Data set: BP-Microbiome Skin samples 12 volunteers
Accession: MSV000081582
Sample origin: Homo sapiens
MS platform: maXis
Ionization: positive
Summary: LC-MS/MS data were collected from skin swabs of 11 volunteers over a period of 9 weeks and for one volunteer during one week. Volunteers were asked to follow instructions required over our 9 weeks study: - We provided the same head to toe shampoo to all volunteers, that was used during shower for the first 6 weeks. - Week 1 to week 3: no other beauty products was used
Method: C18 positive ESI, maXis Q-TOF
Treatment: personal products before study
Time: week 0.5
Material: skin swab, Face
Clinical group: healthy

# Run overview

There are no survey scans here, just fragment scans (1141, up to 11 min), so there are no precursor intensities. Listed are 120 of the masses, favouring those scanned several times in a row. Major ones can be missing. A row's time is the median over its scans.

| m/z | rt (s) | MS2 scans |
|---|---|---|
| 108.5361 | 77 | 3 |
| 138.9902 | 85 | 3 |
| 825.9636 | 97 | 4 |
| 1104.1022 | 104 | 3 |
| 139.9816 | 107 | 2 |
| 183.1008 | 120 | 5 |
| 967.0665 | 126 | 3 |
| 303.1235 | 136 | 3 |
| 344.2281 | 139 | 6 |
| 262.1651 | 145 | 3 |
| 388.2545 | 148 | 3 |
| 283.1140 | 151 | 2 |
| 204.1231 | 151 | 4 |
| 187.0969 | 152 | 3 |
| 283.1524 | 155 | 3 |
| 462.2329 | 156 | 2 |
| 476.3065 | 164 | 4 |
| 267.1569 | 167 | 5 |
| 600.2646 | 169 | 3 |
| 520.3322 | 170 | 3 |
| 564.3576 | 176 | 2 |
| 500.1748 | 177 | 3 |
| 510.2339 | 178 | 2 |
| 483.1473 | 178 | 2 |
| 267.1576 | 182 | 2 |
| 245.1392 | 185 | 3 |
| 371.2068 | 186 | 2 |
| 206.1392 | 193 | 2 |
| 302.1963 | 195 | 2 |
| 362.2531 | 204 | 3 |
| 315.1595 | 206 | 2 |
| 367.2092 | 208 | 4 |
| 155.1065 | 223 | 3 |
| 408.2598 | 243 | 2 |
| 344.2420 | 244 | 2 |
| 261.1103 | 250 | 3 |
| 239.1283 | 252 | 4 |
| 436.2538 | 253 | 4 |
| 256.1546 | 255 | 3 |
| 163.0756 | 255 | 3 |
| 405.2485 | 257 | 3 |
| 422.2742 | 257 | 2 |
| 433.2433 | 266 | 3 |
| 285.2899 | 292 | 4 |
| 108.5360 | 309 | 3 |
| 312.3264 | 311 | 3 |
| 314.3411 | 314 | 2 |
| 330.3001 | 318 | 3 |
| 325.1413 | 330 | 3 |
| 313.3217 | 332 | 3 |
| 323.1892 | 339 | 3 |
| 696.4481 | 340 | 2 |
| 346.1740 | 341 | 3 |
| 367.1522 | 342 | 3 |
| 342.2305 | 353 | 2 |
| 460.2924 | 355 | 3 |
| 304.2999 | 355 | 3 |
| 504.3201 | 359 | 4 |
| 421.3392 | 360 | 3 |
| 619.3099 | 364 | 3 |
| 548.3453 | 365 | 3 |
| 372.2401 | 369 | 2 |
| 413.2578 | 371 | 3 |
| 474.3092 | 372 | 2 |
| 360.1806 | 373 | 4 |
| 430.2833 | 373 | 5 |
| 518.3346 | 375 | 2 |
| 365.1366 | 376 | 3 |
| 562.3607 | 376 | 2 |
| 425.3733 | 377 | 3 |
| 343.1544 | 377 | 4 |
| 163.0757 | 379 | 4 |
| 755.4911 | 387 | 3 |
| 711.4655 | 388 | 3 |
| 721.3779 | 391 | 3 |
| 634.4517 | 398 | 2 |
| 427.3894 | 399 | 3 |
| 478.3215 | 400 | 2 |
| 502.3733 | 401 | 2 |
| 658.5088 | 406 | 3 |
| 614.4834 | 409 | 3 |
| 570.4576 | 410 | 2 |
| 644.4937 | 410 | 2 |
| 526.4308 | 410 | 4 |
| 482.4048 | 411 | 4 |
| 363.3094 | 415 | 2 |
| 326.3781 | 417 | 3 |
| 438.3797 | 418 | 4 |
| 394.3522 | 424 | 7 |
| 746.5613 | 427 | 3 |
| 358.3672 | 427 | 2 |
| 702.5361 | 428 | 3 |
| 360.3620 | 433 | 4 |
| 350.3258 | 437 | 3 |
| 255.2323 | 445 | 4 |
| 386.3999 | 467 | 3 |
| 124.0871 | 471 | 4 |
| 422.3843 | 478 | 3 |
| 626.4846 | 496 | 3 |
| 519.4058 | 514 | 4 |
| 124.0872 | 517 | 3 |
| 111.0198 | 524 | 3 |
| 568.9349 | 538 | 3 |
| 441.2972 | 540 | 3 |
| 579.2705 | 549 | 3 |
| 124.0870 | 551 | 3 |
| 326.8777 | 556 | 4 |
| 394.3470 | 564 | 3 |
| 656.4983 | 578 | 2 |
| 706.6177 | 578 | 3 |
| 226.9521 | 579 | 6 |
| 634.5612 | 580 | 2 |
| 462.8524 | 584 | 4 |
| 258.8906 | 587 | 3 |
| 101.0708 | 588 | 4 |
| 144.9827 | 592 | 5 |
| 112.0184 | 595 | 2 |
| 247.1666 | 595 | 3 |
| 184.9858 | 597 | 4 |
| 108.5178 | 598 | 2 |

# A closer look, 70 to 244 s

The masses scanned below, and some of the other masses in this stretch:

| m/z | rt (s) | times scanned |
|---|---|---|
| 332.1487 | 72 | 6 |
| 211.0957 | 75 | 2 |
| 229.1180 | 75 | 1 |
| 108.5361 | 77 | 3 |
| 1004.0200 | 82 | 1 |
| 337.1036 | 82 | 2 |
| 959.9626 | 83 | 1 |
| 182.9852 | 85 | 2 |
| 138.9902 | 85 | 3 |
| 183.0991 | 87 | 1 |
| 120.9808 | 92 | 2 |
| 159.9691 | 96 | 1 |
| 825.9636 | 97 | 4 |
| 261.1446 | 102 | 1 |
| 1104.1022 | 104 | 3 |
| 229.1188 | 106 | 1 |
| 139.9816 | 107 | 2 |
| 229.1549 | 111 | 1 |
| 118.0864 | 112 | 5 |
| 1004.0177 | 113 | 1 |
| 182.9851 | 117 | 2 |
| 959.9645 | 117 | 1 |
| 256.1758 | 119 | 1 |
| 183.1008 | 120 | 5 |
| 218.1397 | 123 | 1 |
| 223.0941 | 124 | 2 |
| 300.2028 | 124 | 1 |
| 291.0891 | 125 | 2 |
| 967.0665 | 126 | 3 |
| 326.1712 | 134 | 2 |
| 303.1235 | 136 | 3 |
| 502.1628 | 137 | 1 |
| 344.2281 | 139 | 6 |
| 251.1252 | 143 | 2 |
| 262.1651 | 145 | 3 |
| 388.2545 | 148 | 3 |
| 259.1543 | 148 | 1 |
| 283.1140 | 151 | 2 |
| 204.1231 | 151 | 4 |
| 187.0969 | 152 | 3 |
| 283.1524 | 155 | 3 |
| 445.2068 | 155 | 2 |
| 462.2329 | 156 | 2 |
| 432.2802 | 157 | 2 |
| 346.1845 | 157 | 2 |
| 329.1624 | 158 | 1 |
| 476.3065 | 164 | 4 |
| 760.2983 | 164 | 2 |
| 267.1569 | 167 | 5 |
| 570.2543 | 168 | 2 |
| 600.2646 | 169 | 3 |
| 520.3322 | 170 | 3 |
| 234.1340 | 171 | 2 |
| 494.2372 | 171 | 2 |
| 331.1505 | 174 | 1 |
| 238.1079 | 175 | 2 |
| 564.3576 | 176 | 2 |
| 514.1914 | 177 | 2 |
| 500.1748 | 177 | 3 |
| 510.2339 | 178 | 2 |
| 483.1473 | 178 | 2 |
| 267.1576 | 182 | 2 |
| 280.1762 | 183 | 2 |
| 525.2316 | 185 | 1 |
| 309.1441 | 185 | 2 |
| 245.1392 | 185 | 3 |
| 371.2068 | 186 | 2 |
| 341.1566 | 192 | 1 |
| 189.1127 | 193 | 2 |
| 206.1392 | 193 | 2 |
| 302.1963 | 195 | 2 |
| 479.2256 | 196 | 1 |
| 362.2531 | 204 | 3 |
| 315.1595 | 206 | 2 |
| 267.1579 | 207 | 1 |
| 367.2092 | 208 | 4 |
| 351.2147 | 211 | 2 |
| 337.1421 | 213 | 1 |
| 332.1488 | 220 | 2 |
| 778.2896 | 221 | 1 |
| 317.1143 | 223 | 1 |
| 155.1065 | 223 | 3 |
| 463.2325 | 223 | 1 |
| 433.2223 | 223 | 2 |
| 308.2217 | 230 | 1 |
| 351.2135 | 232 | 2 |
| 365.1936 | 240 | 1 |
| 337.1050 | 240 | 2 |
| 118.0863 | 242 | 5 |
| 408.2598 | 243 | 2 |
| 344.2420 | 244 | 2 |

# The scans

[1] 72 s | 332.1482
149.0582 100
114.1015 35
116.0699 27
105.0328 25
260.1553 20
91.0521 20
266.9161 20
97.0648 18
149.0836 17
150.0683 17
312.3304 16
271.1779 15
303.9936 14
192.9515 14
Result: Best ion formula, uncertain: C18H22NO5+. A better scan would help confirm this.

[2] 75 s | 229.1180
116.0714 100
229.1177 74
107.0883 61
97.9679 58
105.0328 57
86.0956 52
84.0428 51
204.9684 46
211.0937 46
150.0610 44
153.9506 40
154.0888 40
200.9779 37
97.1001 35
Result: Best ion formula, uncertain: C10H17N2O4+. A better scan would help confirm this. Much of the strong signal is not assigned to this ion.

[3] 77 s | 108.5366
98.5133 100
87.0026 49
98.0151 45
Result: Likely inorganic or metal-containing ion. A better scan would help confirm this.

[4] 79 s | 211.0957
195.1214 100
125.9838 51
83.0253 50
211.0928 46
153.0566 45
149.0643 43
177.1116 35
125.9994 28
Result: Composition C11H15O4+; not identified further. A better scan would help confirm this. Much of the strong signal is not assigned to this ion.

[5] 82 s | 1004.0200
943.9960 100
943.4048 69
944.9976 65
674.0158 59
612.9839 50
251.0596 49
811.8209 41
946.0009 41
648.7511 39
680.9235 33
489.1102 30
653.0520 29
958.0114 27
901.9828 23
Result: Mass differences fit CH2O2 to 958.0114, C2H4O2 to 943.9960. Formula: undetermined. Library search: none.

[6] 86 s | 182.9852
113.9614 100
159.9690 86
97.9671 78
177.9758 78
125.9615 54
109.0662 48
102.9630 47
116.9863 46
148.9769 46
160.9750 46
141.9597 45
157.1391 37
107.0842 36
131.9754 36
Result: Likely inorganic or metal-containing ion. A better scan would help confirm this.

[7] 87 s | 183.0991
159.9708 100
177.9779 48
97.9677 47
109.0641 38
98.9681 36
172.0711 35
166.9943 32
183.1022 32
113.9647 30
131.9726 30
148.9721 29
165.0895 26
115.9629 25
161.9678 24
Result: Likely inorganic or metal-containing ion. A better scan would help confirm this.

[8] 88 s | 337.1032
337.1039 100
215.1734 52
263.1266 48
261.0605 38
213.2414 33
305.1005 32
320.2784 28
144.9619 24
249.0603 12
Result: Best ion formula, uncertain: C18H18NaO5+. This ion alone may not settle the call. Much of the strong signal is not assigned to this ion.

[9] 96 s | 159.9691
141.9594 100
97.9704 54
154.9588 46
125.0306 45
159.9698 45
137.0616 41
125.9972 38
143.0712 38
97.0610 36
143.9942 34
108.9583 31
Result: Mass differences fit H2O to 141.9594. Best ion formula, uncertain: C4H2NO4S+. A better scan would help confirm this.

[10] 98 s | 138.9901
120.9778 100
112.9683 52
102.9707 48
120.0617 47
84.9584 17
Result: Probably not a sample metabolite as such: calcium adduct ion, CaCH7O5+. A better scan would help confirm this.

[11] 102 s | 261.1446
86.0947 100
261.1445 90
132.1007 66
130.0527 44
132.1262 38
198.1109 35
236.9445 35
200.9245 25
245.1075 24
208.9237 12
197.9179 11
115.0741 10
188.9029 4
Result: Mass differences fit C5H7NO3 to 132.1007. Likely formula C11H20N2O5 ([M+H]+, ion C11H21N2O5+).

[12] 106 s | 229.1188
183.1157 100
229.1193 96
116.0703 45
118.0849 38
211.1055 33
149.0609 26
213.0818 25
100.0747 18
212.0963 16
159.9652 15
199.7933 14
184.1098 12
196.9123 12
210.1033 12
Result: Mass differences fit C5H7NO3 to 100.0747. Composition C10H17N2O4+; not identified further. A better scan would help confirm this.

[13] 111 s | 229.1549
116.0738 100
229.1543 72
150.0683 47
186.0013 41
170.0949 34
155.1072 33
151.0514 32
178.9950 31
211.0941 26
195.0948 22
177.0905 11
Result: Best ion formula, uncertain: C11H21N2O3+. A better scan would help confirm this. Much of the strong signal is not assigned to this ion.

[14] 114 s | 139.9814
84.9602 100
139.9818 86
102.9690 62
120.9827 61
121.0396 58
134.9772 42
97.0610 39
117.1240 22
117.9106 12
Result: Likely inorganic or metal-containing ion. A better scan would help confirm this.

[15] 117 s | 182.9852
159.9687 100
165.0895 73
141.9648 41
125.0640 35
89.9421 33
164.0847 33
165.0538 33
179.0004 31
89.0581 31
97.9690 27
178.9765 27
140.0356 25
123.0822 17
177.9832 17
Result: Likely inorganic or metal-containing ion. A better scan would help confirm this.

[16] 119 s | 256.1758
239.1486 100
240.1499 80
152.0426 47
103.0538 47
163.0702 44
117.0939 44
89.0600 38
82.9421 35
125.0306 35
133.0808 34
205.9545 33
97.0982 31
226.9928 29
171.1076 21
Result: Mass differences fit NH3 to 239.1486. Composition C10H26NO6+; not identified further. A better scan would help confirm this. Much of the strong signal is not assigned to this ion.

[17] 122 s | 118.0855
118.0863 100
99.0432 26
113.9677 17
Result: Best ion formula, uncertain: C5H12NO2+.

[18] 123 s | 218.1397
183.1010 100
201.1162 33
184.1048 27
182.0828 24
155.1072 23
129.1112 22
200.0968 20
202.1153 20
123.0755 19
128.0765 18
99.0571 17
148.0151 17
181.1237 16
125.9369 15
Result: Mass differences fit H2O + NH3 to 183.1010. Best ion formula, uncertain: C10H20NO4+.

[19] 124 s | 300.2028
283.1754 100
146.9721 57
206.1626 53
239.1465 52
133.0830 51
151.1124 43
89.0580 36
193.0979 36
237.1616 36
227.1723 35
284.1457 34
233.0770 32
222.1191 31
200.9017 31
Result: Mass differences fit NH3 to 283.1754. Composition C12H30NO7+; not identified further. A better scan would help confirm this. Much of the strong signal is not assigned to this ion.

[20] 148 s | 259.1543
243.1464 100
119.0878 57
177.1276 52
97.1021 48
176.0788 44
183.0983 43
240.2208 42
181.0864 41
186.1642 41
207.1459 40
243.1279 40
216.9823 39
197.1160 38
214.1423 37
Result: Mass differences fit C6H10O5 to 97.1021. Fragments with one fitting formula: 97.1021 C7H13+. Formula: undetermined. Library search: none.

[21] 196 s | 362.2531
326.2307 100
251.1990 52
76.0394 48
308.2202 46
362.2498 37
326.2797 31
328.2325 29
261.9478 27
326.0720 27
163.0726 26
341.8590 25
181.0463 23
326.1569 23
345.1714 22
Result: Mass differences fit 2 H2O to 326.2307, 3 H2O to 308.2202. Best ion formula, uncertain: C18H36NO6+. A better scan would help confirm this. Much of the strong signal is not assigned to this ion.

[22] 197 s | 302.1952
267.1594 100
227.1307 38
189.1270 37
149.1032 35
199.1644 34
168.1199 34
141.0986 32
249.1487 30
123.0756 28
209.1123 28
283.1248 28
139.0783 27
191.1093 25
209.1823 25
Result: Mass differences fit H2O + NH3 to 267.1594. Best ion formula, uncertain: C15H28NO5+. Much of the strong signal is not assigned to this ion.

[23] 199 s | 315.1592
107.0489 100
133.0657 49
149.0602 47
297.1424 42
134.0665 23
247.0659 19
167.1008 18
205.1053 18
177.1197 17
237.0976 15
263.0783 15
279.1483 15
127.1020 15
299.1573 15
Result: Best ion formula, uncertain: C19H23O4+. Possibly formed in the source. Much of the strong signal is not assigned to this ion.

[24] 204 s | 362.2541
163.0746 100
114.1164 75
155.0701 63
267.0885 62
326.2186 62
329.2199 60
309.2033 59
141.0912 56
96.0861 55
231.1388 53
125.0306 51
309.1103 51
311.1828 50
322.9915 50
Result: Best ion formula, uncertain: C18H36NO6+. A better scan would help confirm this. Much of the strong signal is not assigned to this ion.

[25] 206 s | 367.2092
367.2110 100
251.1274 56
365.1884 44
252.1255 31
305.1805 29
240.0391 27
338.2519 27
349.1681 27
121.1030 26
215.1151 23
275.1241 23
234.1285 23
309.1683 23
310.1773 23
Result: Best ion formula, uncertain: C16H27N6O4+. A better scan would help confirm this.

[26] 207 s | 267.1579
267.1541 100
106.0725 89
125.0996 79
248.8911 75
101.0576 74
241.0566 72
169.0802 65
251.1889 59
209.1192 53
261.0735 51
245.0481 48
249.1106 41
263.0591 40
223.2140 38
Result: Best ion formula, uncertain: C15H23O4+. A better scan would help confirm this. Much of the strong signal is not assigned to this ion.

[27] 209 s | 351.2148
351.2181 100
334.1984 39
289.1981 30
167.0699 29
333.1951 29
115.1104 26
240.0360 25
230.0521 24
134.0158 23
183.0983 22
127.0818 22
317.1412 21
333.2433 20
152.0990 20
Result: Best ion formula, uncertain: C20H31O5+. A better scan would help confirm this. Much of the strong signal is not assigned to this ion.

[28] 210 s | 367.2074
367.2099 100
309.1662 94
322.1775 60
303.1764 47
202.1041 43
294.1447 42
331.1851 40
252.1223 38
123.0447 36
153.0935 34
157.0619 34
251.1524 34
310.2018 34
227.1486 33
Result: Mass differences fit 2 H2O to 331.1851. Likely formula C16H26N6O4 ([M+H]+, ion C16H27N6O4+). A better scan would help confirm this.
Structure candidates for C16H26N6O4 [M+H]+, most likely first:
CC1CN(c2nc(N)c([N+](=O)[O-])c(N3CC(C)OC(C)C3)n2)CC(C)O1 24%
something else 76%

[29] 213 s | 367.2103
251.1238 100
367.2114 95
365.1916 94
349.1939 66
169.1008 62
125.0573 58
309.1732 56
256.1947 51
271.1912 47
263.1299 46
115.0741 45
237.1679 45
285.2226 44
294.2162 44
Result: Likely formula C16H26N6O4 ([M+H]+, ion C16H27N6O4+). A better scan would help confirm this.
Structure candidates for C16H26N6O4 [M+H]+, most likely first:
CC1CN(c2nc(N)c([N+](=O)[O-])c(N3CC(C)OC(C)C3)n2)CC(C)O1 24%
something else 76%

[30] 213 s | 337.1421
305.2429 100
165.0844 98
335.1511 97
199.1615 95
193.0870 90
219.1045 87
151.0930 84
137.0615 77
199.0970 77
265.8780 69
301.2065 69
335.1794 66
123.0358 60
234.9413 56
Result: Composition C19H22NaO4+; not identified further. This ion alone may not settle the call. Much of the strong signal is not assigned to this ion.

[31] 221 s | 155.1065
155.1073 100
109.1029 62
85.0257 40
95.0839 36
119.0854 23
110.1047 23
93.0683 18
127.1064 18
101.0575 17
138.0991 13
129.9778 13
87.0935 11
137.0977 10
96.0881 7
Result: Mass differences fit 2 H2O to 119.0854. Best ion formula, uncertain: C9H15O2+. A better scan would help confirm this.

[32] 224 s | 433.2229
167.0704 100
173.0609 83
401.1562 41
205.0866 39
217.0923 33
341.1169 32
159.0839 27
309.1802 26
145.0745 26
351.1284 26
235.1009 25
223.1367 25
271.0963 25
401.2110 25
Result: Best ion formula, uncertain: C24H33O7+. A better scan would help confirm this. Much of the strong signal is not assigned to this ion.

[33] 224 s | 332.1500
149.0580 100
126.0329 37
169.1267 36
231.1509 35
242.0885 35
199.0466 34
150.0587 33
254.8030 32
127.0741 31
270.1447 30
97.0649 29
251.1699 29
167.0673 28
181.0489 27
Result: Best ion formula, uncertain: C18H22NO5+. Much of the strong signal is not assigned to this ion.

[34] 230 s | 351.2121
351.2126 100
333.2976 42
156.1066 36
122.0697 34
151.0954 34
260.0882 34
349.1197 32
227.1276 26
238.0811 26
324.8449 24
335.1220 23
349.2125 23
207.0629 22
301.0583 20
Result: Best ion formula, uncertain: C18H32NaO5+. This ion alone may not settle the call.

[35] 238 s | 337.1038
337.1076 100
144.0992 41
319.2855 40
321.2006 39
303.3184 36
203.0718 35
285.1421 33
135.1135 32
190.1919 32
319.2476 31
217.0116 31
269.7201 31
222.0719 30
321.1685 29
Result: Best ion formula, uncertain: C18H18NaO5+. This ion alone may not settle the call. Much of the strong signal is not assigned to this ion.

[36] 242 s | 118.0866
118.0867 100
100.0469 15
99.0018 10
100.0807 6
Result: Composition C5H12NO2+; not identified further. A better scan would help confirm this.

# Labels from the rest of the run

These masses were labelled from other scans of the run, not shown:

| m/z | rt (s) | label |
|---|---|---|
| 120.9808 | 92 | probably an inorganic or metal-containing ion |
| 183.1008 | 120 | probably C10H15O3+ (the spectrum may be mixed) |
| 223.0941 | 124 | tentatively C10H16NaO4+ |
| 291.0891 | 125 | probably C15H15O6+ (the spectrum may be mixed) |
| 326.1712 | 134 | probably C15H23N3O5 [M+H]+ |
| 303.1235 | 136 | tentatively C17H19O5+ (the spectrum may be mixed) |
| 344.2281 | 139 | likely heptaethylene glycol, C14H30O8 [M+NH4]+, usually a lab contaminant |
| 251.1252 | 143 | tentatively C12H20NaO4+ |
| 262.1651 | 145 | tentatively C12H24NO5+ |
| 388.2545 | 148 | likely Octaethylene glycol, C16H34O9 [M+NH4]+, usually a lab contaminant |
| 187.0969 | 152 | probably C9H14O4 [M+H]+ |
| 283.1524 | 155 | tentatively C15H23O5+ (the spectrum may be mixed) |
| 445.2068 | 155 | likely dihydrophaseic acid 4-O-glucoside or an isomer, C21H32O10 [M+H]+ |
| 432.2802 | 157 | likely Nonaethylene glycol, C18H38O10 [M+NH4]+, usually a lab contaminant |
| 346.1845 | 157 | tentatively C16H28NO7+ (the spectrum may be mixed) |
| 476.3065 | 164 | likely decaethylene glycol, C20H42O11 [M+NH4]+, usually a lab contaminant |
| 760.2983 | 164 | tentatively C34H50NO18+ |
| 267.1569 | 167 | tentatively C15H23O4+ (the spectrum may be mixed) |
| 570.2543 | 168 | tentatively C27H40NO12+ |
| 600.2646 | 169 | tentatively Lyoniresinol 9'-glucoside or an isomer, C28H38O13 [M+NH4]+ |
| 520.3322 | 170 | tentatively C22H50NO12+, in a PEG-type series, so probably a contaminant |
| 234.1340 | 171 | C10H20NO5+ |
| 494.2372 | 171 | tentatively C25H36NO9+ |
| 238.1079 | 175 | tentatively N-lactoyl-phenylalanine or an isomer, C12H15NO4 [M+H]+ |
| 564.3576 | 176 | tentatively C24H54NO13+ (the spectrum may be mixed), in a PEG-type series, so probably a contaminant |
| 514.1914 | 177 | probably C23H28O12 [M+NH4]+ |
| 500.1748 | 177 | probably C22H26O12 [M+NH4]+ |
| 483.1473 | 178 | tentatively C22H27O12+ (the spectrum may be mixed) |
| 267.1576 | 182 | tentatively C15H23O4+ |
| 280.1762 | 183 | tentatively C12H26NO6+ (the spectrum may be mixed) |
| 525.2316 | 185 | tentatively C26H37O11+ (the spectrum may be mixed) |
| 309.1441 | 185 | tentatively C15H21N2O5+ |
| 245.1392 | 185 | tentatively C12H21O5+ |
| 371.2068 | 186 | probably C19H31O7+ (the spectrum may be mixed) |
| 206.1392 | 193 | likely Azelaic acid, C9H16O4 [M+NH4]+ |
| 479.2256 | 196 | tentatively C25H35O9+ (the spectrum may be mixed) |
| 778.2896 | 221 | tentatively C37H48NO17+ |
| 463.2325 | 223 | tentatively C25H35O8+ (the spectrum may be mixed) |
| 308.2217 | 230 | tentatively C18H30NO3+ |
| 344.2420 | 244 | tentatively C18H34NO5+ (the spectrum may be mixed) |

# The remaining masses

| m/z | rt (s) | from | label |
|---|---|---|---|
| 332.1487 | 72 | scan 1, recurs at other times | tentatively C18H22NO5+ (perhaps background, or a peak's tail) |
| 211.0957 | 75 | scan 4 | probably C11H15O4+ (the spectrum may be mixed) |
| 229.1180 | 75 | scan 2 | tentatively C10H17N2O4+ (the spectrum may be mixed) |
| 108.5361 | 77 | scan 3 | probably an inorganic or metal-containing ion |
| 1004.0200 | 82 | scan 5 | unassigned |
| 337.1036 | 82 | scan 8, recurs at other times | tentatively C18H18NaO5+ (the spectrum may be mixed) (perhaps background, or a peak's tail) |
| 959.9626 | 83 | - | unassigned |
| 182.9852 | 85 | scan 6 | probably an inorganic or metal-containing ion |
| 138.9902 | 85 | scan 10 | probably a calcium adduct ion |
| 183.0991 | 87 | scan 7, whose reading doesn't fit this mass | unassigned |
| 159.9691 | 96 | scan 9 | tentatively C4H2NO4S+ |
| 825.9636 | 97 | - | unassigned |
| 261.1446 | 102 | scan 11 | probably C11H20N2O5 [M+H]+ |
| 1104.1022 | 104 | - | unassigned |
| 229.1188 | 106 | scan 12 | probably C10H17N2O4+ |
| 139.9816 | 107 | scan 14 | probably an inorganic or metal-containing ion |
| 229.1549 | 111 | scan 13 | tentatively C11H21N2O3+ (the spectrum may be mixed) |
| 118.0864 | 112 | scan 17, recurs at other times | tentatively C5H12NO2+ (perhaps background, or a peak's tail) |
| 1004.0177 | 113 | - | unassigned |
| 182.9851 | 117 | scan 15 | probably an inorganic or metal-containing ion |
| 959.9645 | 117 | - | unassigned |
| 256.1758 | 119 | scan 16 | probably C10H26NO6+ (the spectrum may be mixed), in a PEG-type series, so probably a contaminant |
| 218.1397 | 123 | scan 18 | tentatively C10H20NO4+ |
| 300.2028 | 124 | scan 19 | probably C12H30NO7+ (the spectrum may be mixed), in a PEG-type series, so probably a contaminant |
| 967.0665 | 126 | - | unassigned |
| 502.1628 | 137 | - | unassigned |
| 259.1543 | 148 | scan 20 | unassigned |
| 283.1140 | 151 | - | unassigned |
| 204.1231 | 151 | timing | probably [M+NH4]+ of the molecule that gives 187.0969 (C9H14O4) |
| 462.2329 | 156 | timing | probably [M+NH4]+ of the molecule that gives 445.2068 (likely dihydrophaseic acid 4-O-glucoside or an isomer) |
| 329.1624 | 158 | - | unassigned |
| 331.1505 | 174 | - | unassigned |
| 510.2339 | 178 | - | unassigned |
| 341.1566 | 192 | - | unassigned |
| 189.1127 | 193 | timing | probably [M+H]+ of the molecule that gives 206.1392 (likely Azelaic acid) |
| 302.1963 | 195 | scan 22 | tentatively C15H28NO5+ (the spectrum may be mixed) |
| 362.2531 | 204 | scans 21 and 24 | tentatively C18H36NO6+ (the spectrum may be mixed) |
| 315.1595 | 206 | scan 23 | tentatively C19H23O4+ (the spectrum may be mixed) |
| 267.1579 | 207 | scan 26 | tentatively C15H23O4+ (the spectrum may be mixed) |
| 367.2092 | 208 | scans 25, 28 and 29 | probably C16H26N6O4 [M+H]+ |
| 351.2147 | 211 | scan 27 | tentatively C20H31O5+ (the spectrum may be mixed) |
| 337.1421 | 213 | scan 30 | probably C19H22NaO4+ (the spectrum may be mixed) |
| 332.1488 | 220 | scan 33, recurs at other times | tentatively C18H22NO5+ (the spectrum may be mixed) (perhaps background, or a peak's tail) |
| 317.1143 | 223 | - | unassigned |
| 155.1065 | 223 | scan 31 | tentatively C9H15O2+ |
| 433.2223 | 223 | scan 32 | tentatively C24H33O7+ (the spectrum may be mixed) |
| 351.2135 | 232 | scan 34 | tentatively C18H32NaO5+ |
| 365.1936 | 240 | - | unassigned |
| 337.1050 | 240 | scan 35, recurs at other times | tentatively C18H18NaO5+ (the spectrum may be mixed) (perhaps background, or a peak's tail) |
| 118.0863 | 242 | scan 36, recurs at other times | probably C5H12NO2+ (perhaps background, or a peak's tail) |
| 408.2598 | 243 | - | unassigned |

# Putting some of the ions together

- At 152 s, 2 masses probably come from one molecule, C9H14O4: 187.0969 [M+H]+ and 204.1231 [M+NH4]+.
- At 155 s, 2 masses probably come from one molecule, likely dihydrophaseic acid 4-O-glucoside or an isomer (C21H32O10): 445.2068 [M+H]+ and 462.2329 [M+NH4]+.
- At 193 s, 2 masses probably come from one molecule, likely Azelaic acid (C9H16O4): 206.1392 [M+NH4]+ and 189.1127 [M+H]+.